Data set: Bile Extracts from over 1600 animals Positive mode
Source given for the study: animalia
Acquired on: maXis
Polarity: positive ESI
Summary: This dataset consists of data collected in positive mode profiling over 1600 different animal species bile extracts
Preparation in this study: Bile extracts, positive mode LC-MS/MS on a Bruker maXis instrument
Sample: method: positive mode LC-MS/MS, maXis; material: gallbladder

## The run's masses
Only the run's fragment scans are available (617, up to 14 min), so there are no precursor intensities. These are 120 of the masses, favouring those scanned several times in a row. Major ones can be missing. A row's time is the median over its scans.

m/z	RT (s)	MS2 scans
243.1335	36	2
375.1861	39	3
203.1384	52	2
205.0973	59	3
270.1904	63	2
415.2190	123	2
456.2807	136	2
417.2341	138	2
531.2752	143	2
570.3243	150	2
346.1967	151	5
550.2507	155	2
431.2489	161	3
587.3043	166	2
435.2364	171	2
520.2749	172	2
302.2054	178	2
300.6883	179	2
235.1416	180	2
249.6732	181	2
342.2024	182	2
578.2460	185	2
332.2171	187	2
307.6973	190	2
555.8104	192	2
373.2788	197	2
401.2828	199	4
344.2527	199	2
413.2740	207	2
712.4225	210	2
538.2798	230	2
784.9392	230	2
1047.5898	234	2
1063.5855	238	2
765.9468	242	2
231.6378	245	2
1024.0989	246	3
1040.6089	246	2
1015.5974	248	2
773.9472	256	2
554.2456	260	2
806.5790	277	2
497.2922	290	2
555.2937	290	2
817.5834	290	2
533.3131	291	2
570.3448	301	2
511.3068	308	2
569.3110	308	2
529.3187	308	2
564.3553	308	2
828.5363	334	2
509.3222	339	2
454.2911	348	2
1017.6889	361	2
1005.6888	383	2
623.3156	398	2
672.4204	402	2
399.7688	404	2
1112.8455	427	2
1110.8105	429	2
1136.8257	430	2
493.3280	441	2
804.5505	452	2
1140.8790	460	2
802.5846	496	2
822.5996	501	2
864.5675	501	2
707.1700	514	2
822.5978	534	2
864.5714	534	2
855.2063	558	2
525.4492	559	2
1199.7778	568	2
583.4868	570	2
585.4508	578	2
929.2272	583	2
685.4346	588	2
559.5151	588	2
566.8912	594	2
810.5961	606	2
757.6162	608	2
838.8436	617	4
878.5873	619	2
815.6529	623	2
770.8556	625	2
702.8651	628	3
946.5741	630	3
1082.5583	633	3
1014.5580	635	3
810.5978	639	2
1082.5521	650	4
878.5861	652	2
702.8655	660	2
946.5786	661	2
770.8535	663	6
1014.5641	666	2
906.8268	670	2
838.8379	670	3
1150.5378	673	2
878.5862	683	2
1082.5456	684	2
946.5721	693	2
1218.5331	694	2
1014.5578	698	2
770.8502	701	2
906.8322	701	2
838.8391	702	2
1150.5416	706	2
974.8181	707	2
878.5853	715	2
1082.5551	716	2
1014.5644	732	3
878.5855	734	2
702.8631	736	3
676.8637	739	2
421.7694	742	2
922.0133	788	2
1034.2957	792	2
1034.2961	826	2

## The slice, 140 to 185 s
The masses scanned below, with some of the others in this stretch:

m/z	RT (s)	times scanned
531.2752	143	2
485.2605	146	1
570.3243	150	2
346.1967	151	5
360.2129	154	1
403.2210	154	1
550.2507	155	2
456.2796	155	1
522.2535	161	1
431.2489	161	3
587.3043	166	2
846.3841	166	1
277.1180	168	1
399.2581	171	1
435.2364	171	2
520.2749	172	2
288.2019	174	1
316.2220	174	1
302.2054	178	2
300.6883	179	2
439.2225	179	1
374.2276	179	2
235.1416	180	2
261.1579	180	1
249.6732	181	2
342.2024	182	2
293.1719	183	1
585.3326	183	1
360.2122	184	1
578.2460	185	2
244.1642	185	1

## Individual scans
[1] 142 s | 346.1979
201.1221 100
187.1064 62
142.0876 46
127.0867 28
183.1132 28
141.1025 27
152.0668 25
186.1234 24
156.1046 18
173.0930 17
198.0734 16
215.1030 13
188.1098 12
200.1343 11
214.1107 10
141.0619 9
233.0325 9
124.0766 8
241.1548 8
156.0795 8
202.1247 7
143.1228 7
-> Best ion formula, uncertain: C15H28N3O6+. This scan alone may not settle the call. Confidence 0.61.
Ranked candidates for C15H27N3O6 [M+H]+: Val-Asp-Ile, CCC(C)C(NC(=O)C(CC(=O)O)NC(=O)C(N)C(C)C)C(=O)O: 17%; Leu-Asp-Val, CC(C)CC(N)C(=O)NC(CC(=O)O)C(=O)NC(C(=O)O)C(C)C: 7%; Val-Asp-Leu, CC(C)CC(NC(=O)C(CC(=O)O)NC(=O)C(N)C(C)C)C(=O)O: 3%; not listed: 73%

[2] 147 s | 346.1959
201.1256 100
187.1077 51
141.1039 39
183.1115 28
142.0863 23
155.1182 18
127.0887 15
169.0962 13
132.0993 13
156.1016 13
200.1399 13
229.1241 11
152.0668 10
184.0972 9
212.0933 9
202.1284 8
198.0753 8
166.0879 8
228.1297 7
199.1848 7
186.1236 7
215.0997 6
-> Losses from the precursor: C6H10O4 to 200.1399. Best ion formula, uncertain: C15H28N3O6+. This scan alone may not settle the call. Confidence 0.72.
Ranked candidates for C15H27N3O6 [M+H]+: Val-Asp-Ile, CCC(C)C(NC(=O)C(CC(=O)O)NC(=O)C(N)C(C)C)C(=O)O: 20%; Leu-Asp-Val, CC(C)CC(N)C(=O)NC(CC(=O)O)C(=O)NC(C(=O)O)C(C)C: 8%; Val-Asp-Leu, CC(C)CC(NC(=O)C(CC(=O)O)NC(=O)C(N)C(C)C)C(=O)O: 3%; Ile-Asp-Val, CCC(C)C(N)C(=O)NC(CC(=O)O)C(=O)NC(C(=O)O)C(C)C: 3%; not listed: 66%

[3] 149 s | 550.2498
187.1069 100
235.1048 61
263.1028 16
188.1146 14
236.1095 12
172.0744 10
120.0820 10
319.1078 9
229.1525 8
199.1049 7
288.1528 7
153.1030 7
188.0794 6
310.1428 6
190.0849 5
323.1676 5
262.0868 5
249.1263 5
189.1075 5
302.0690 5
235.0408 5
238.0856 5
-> Ion C25H36N5O9+, likely [M+H]+ of C25H35N5O9; structure open. This scan alone may not settle the call. Confidence 0.75.
Ranked candidates for C25H35N5O9 [M+H]+: CC(NC(=O)C1CCCN1C(=O)C(NC(=O)C(Cc1ccccc1)NC(=O)C(N)CC(=O)O)C(C)O)C(=O)O (in silico): 15%; not listed: 85%

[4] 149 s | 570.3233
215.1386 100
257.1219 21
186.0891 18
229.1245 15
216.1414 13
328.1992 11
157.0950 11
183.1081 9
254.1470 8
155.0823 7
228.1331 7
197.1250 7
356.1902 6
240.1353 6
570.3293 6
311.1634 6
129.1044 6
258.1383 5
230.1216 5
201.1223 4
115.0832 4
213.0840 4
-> Ion C25H44N7O8+, likely [M+H]+ of C25H43N7O8; structure open. Confidence 0.70.

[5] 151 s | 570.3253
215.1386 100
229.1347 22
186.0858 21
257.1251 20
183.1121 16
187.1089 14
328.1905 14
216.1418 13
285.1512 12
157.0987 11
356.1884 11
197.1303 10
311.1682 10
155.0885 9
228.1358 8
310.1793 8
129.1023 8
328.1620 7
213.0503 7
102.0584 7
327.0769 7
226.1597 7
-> Best ion formula, uncertain: C25H44N7O8+. Confidence 0.75.

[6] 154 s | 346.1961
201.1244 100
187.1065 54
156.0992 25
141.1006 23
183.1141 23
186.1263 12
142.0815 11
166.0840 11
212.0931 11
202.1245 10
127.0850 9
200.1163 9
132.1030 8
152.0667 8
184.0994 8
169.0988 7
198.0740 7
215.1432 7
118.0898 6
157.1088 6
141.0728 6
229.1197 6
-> Best ion formula, uncertain: C15H28N3O6+. Confidence 0.56.

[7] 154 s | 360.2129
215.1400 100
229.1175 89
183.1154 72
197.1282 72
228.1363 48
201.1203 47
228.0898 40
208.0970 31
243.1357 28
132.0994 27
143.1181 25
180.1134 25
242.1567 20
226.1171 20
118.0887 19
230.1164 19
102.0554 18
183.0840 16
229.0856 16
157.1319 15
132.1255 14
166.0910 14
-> Best ion formula, uncertain: C16H30N3O6+. This scan alone may not settle the call. Confidence 0.82.
Ranked candidates for C16H29N3O6 [M+H]+: Val-Glu-Ile, CCC(C)C(NC(=O)C(CCC(=O)O)NC(=O)C(N)C(C)C)C(=O)O: 5%; Leu-Glu-Val, CC(C)CC(N)C(=O)NC(CCC(=O)O)C(=O)NC(C(=O)O)C(C)C: 5%; Val-Glu-Leu, CC(C)CC(NC(=O)C(CCC(=O)O)NC(=O)C(N)C(C)C)C(=O)O: 5%; not listed: 85%

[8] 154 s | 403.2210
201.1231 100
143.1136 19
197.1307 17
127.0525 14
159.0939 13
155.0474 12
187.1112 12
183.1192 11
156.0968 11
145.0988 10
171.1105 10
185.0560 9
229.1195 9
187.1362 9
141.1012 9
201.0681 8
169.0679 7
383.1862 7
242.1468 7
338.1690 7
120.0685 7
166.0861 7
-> No confident formula. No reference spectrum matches.

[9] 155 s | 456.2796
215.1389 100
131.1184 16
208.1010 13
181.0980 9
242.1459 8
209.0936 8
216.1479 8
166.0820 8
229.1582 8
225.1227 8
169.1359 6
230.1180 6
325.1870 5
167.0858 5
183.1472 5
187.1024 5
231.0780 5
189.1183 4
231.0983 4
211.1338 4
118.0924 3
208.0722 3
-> Best ion formula, uncertain: C21H38N5O6+. The call may need more than this one scan. Confidence 0.54.

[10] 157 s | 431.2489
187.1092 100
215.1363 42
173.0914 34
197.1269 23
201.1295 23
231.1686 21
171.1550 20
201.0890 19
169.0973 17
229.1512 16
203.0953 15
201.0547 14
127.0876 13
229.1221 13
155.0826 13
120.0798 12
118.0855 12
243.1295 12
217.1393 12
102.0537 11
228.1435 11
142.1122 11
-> Low-mass fragments fit 127.0876 C6H11N2O+, 118.0855 C5H12NO2+, 102.0537 C4H8NO2+. No confident formula. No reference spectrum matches.

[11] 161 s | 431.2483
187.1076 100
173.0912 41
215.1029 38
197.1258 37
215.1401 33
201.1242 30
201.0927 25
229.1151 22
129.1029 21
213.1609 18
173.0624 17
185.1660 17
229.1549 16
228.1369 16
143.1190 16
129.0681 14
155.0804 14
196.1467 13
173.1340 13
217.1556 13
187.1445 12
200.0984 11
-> Low-mass fragments fit 143.1190 C7H15N2O+, 129.1029 C6H13N2O+. No confident formula. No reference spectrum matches.

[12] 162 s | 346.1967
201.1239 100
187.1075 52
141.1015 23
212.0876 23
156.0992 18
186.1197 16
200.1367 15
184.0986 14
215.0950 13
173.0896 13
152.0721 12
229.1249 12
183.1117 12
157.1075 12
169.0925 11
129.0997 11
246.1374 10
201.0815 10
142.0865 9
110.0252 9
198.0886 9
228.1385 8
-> Best ion formula, uncertain: C15H28N3O6+. Confidence 0.59.
Ranked candidates for C15H27N3O6 [M+H]+: Leu-Asp-Val, CC(C)CC(N)C(=O)NC(CC(=O)O)C(=O)NC(C(=O)O)C(C)C: 21%; Asp-Ile-Val, CCC(C)C(NC(=O)C(N)CC(=O)O)C(=O)NC(C(=O)O)C(C)C: 7%; Asp-Leu-Val, CC(C)CC(NC(=O)C(N)CC(=O)O)C(=O)NC(C(=O)O)C(C)C: 6%; Val-Asp-Ile, CCC(C)C(NC(=O)C(CC(=O)O)NC(=O)C(N)C(C)C)C(=O)O: 5%; not listed: 61%

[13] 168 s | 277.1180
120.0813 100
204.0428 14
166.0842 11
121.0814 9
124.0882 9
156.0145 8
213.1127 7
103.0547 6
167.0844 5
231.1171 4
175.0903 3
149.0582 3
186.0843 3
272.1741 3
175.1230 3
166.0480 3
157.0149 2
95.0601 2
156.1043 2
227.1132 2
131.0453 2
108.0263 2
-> Best ion formula, uncertain: C14H17N2O4+. Confidence 0.66.

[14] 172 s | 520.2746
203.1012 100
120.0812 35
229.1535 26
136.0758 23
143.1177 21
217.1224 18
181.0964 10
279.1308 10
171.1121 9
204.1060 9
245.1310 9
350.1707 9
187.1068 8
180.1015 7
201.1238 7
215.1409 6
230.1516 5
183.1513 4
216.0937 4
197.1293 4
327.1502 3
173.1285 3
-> Ion C25H38N5O7+, likely [M+H]+ of C25H37N5O7; structure open. This scan alone may not settle the call. Confidence 0.92.

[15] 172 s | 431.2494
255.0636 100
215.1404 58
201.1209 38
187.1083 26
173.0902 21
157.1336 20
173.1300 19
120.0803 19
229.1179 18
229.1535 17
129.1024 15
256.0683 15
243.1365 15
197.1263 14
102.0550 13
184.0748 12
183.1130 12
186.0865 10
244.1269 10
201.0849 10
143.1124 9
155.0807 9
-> Low-mass fragments fit 120.0803 C8H10N+, 102.0550 C4H8NO2+. Possible markers: 120.0803 (phenylalanine immonium). No confident formula. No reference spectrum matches.

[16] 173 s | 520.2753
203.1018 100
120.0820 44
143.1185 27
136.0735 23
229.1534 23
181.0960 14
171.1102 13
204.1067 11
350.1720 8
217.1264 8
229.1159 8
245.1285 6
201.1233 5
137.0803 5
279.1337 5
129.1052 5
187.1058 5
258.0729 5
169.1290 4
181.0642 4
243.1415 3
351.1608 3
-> Ion C25H38N5O7+, likely [M+H]+ of C25H37N5O7; structure open. Confidence 0.92. Class: Polypeptides. This scan alone may not settle the call.

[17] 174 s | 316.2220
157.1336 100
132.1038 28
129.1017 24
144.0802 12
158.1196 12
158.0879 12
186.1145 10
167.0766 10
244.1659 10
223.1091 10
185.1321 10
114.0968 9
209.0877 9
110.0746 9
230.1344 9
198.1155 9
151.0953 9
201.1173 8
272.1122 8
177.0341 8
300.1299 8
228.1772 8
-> Best ion formula, uncertain: C15H30N3O4+. This scan alone may not settle the call. Confidence 0.74.
Ranked candidates for C15H29N3O4 [M+H]+: Ala-Leu-Leu, CC(C)CC(NC(=O)C(CC(C)C)NC(=O)C(C)N)C(=O)O: 18%; Ala-Ile-Ile, CCC(C)C(NC(=O)C(NC(=O)C(C)N)C(C)CC)C(=O)O: 7%; Ala-Leu-Ile, CCC(C)C(NC(=O)C(CC(C)C)NC(=O)C(C)N)C(=O)O: 5%; Ala-Ile-Leu, CCC(C)C(NC(=O)C(C)N)C(=O)NC(CC(C)C)C(=O)O: 5%; not listed: 65%

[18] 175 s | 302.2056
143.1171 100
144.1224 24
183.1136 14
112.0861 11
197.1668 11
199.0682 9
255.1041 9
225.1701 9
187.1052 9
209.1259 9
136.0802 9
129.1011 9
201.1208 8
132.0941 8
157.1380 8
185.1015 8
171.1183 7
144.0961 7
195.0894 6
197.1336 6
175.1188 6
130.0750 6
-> Ion C14H28N3O4+, likely [M+H]+ of C14H27N3O4; structure open. Confidence 0.76.
Ranked candidates for C14H27N3O4 [M+H]+: Val-Ala-Ile, CCC(C)C(NC(=O)C(C)NC(=O)C(N)C(C)C)C(=O)O: 21%; Gly-Ile-Ile, CCC(C)C(NC(=O)C(NC(=O)CN)C(C)CC)C(=O)O: 8%; Gly-Leu-Ile, CCC(C)C(NC(=O)C(CC(C)C)NC(=O)CN)C(=O)O: 5%; not listed: 66%

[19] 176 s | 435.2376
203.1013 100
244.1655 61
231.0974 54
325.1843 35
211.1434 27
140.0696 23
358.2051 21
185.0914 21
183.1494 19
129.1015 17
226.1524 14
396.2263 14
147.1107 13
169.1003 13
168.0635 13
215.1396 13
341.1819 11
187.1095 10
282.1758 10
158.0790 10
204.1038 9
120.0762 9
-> Likely magnesium adduct ion: MgC15H38N3O8Na+. Confidence 0.59.

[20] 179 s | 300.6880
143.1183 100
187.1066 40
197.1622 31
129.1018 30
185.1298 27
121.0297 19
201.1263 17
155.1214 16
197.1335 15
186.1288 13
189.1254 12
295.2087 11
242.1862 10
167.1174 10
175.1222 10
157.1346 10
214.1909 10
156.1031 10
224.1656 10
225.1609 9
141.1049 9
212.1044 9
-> No confident formula. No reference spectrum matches.

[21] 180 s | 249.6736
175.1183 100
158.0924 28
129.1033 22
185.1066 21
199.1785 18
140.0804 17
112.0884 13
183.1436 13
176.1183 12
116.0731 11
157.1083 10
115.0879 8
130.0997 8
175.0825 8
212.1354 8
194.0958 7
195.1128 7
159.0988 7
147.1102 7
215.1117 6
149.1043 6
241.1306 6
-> No confident formula. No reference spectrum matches.

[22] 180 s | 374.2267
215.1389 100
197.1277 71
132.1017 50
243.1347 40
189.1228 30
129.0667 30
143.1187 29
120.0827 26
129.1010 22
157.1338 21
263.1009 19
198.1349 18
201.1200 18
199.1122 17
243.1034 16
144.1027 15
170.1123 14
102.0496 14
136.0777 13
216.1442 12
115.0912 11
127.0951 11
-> Best ion formula, uncertain: C17H32N3O6+. Confidence 0.70.

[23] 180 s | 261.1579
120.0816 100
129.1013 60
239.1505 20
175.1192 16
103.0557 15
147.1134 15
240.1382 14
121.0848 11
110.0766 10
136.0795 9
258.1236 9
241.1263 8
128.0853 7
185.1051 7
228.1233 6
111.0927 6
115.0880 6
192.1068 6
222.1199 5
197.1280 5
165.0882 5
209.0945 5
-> Best ion formula, uncertain: C15H21N2O2+. Another ion of the same compound would help confirm this. Confidence 0.62.

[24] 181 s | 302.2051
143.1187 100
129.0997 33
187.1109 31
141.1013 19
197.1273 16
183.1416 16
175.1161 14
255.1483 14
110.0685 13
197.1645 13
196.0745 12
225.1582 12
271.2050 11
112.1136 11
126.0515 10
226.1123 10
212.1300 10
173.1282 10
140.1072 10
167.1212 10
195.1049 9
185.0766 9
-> Best ion formula, uncertain: C14H28N3O4+. This scan alone may not settle the call. Confidence 0.72.
Ranked candidates for C14H27N3O4 [M+H]+: Val-Ala-Ile, CCC(C)C(NC(=O)C(C)NC(=O)C(N)C(C)C)C(=O)O: 13%; Gly-Ile-Ile, CCC(C)C(NC(=O)C(NC(=O)CN)C(C)CC)C(=O)O: 5%; Gly-Leu-Ile, CCC(C)C(NC(=O)C(CC(C)C)NC(=O)CN)C(=O)O: 3%; not listed: 79%

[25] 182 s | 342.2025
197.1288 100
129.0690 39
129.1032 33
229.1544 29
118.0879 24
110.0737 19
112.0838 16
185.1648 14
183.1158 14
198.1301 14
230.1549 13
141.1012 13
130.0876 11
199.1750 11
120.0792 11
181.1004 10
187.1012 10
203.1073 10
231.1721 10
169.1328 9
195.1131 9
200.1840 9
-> Low-mass fragments fit 129.1032 C6H13N2O+. No confident formula. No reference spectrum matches.

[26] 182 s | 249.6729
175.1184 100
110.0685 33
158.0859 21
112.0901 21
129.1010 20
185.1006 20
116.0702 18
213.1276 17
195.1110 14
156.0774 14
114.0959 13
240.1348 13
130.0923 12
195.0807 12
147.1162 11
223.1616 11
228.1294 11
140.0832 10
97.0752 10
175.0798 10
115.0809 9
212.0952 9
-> No confident formula. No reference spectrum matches.

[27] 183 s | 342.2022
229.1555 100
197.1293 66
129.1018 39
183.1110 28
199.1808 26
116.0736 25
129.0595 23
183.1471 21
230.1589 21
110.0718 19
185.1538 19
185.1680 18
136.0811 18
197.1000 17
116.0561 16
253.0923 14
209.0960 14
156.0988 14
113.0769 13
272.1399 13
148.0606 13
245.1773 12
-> Best ion formula, uncertain: C16H28N3O5+. Another ion of the same compound would help confirm this. Confidence 0.66.

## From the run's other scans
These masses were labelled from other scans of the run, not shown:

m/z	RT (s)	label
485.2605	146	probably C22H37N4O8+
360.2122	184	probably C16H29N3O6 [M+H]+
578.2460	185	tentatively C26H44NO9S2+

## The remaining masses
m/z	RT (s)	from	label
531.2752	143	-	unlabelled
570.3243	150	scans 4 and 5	probably C25H43N7O8 [M+H]+
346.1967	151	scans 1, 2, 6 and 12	tentatively C15H28N3O6+
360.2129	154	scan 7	tentatively C16H30N3O6+
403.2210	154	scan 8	unlabelled
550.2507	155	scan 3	probably C25H35N5O9 [M+H]+
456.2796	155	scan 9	tentatively C21H38N5O6+
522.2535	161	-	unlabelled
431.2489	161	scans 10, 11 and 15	unlabelled
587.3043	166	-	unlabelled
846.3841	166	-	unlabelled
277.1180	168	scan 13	tentatively C14H17N2O4+
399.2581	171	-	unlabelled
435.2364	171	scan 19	probably a magnesium adduct ion
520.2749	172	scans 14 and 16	probably C25H37N5O7 [M+H]+
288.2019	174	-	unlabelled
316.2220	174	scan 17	tentatively C15H30N3O4+
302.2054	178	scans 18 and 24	probably C14H27N3O4 [M+H]+
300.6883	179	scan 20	unlabelled
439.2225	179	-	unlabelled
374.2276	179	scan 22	tentatively C17H32N3O6+
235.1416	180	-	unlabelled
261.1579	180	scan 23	tentatively C15H21N2O2+
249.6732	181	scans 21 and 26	unlabelled
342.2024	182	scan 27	tentatively C16H28N3O5+
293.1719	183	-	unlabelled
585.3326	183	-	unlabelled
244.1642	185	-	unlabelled